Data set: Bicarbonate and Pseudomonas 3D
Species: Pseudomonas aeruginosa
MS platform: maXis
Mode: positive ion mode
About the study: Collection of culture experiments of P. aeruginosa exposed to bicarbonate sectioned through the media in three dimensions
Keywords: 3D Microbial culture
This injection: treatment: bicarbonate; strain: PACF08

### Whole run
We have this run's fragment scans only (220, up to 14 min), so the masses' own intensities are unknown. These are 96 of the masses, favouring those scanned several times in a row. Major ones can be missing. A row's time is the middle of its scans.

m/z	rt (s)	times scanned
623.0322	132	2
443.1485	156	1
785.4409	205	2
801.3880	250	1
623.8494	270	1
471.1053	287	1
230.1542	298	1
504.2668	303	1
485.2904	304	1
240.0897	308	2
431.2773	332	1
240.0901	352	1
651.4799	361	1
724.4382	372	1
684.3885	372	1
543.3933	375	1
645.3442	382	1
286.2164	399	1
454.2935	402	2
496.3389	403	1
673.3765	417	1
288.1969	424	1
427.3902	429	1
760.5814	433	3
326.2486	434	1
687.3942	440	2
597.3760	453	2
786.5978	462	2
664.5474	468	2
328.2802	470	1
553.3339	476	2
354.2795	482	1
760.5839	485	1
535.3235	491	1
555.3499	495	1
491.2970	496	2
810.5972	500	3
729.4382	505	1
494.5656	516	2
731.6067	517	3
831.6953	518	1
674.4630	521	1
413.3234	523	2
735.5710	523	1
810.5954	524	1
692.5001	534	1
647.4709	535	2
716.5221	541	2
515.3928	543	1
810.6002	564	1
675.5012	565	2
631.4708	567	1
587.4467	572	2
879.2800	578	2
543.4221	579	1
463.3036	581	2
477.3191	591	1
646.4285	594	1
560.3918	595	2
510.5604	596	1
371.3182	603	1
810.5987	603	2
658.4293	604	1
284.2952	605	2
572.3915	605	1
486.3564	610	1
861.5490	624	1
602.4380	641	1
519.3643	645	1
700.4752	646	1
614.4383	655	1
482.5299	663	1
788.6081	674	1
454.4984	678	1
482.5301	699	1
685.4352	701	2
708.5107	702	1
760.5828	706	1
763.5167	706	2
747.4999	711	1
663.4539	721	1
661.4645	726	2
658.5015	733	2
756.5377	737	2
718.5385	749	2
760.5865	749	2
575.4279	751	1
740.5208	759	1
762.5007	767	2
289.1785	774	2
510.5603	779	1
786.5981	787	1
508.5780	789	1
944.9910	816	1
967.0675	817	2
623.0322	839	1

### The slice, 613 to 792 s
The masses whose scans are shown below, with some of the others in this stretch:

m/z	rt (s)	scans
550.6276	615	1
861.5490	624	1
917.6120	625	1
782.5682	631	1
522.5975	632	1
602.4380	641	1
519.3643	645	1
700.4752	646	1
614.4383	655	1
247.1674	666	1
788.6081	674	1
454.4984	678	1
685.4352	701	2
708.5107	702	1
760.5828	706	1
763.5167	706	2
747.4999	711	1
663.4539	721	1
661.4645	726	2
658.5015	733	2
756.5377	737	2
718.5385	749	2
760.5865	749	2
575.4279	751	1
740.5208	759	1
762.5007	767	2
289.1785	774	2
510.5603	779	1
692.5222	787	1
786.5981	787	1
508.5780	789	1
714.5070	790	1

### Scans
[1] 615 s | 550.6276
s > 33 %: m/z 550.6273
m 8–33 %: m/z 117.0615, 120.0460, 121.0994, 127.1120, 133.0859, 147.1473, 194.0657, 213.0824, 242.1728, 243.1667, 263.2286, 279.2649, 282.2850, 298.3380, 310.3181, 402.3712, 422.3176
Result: Best ion formula, uncertain: C38H80N+. Much of the strong signal is not assigned to this ion.

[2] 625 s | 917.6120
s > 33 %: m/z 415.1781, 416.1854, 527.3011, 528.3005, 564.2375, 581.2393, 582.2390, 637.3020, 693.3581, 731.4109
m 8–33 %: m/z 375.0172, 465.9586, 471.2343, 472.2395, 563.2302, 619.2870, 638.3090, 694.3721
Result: Best ion formula, uncertain: C56H85O10+. Confidence 0.50.
Annotated peaks: m/z 416.1854 C23H28O7+• | m/z 472.2395 C34H32O2+• | m/z 527.3011 C31H43O7+ | m/z 563.2302 C32H35O9+ | m/z 564.2375 C32H36O9+• | m/z 581.2393 C32H37O10+ | m/z 619.2870 C36H43O9+ | m/z 637.3020 C36H45O10+ | m/z 638.3090 C36H46O10+• | m/z 693.3581 C40H53O10+ | m/z 694.3721 C40H54O10+• | m/z 731.4109 C44H59O9+

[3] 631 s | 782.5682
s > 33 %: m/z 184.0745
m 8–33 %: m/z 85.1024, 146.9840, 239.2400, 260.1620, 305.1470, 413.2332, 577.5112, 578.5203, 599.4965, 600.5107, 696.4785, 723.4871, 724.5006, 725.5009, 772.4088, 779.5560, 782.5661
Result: Best ion formula, uncertain: C44H81NO8P+. Confidence 0.74. Likely class: Glycerophospholipids.
Annotated peaks: m/z 146.9840 C4H4O4P+ | m/z 413.2332 C25H33O5+ | m/z 724.5006 C41H73O8P+• | m/z 782.5661 precursor

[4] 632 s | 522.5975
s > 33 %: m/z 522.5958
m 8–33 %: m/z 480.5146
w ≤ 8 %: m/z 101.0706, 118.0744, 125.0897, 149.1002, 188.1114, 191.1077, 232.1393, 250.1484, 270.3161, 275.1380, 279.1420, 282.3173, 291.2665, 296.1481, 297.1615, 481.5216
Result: Best ion formula, uncertain: C36H76N+.

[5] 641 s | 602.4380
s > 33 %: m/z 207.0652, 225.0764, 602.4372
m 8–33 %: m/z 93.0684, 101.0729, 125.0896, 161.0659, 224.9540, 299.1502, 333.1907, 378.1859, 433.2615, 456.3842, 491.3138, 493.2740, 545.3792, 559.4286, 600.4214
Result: Losses from the precursor: HNCO to 559.4286.

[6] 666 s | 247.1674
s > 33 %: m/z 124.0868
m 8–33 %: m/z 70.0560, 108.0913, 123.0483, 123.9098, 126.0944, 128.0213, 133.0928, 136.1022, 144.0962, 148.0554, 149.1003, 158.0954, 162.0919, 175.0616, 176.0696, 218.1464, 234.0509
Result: Best ion formula, uncertain: C16H23O2+. The call may need more than this one scan. Much of the strong signal is not assigned to this ion.

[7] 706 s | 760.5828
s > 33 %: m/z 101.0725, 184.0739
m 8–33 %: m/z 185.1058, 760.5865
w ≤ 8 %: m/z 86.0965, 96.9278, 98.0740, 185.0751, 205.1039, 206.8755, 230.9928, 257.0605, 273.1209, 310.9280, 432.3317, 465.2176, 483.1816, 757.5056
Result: Likely the lipid PC 34:1 (C42H82NO8P, [M+H]+). Confidence 0.74.
Annotated peaks: m/z 86.0965 C5H12N+ | m/z 184.0739 C5H15NO4P+ | m/z 760.5865 precursor

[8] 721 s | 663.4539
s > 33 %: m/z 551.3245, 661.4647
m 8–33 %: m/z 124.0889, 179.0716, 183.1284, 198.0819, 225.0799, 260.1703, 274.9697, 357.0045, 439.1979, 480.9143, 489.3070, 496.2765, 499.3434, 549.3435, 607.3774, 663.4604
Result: The ion is C42H64O4P+. This scan alone may not settle the call. Much of the strong signal is not assigned to this ion.

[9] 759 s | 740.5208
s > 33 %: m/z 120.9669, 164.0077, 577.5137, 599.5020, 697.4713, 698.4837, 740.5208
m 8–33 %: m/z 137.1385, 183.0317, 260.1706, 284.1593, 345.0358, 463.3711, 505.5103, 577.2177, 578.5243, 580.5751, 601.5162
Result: Ion C39H76NNaO8P+, likely [M+Na]+ of C39H76NO8P; structure open. Confidence 0.74. Likely class: Glycerophospholipids.
Annotated peaks: m/z 164.0077 C2H8NNaO4P+ | m/z 599.5020 C37H68NaO4+ | m/z 601.5162 C37H70NaO4+ | m/z 697.4713 C37H71NaO8P+ (loss of C2H5N) | m/z 740.5208 precursor

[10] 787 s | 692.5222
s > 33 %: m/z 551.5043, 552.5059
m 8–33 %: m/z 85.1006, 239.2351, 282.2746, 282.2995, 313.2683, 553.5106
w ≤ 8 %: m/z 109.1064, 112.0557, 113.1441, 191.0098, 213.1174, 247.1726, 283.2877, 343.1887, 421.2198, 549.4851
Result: Lipid: PE 32:0 (C37H74NO8P, [M+H]+). Sum composition; the individual chains are not resolved.
Annotated peaks: m/z 85.1006 C6H13+ | m/z 191.0098 C6H8O5P+ | m/z 239.2351 C16H31O+ | m/z 549.4851 C35H65O4+ | m/z 551.5043 C35H67O4+

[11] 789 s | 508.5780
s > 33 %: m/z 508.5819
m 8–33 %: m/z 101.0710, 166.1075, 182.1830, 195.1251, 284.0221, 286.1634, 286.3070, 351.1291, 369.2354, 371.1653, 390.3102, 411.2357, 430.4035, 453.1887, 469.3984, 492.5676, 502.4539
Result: Best ion formula, uncertain: C35H74N+. This scan alone may not settle the call. Much of the strong signal is not assigned to this ion.

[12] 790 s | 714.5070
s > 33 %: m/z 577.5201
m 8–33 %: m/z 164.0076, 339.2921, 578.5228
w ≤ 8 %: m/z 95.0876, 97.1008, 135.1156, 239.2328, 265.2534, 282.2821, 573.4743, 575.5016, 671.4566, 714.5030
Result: Elutes with scan 10, and together they fit one molecule, C37H74NO8P, as [M+H]+ there and [M+Na]+ here. Likely the lipid PE 32:0 (C37H74NO8P, [M+Na]+). Another ion of the same compound would help confirm this. Confidence 0.76.
Annotated peaks: m/z 97.1008 C7H13+ | m/z 135.1156 C10H15+ | m/z 164.0076 C2H8NNaO4P+ | m/z 265.2534 C18H33O+ | m/z 575.5016 C35H68NaO4+ | m/z 671.4566 C35H69NaO8P+ (loss of C2H5N) | m/z 714.5030 precursor

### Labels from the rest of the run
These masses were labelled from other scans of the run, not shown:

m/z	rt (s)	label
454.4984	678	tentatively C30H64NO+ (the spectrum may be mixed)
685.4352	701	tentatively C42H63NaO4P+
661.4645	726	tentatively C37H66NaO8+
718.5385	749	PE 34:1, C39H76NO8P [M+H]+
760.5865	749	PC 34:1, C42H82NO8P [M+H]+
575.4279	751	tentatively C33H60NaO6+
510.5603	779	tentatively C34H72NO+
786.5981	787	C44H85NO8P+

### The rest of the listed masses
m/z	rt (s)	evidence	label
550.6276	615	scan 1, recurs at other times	tentatively C38H80N+ (the spectrum may be mixed) (perhaps background, or a peak's tail)
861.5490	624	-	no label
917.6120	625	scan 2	tentatively C56H85O10+
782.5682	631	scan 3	tentatively C44H81NO8P+
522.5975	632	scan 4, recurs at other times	tentatively C36H76N+ (perhaps background, or a peak's tail)
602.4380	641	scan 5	no label
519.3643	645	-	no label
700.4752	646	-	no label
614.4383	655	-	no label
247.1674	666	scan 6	tentatively C16H23O2+ (the spectrum may be mixed)
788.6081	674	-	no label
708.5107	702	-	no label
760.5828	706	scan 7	likely PC 34:1, C42H82NO8P [M+H]+
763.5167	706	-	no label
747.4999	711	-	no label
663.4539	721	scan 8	probably C42H64O4P+ (the spectrum may be mixed)
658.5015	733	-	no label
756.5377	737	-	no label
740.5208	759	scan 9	probably C39H76NO8P [M+Na]+
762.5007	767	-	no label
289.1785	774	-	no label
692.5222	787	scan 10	PE 32:0, C37H74NO8P [M+H]+
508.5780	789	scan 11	tentatively C35H74N+ (the spectrum may be mixed)
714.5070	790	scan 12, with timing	probably [M+Na]+ of the molecule that gives 692.5222 (PE 32:0)

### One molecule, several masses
- At 787 s, 2 masses probably come from one molecule, PE 32:0 (C37H74NO8P): 692.5222 [M+H]+ and 714.5070 [M+Na]+.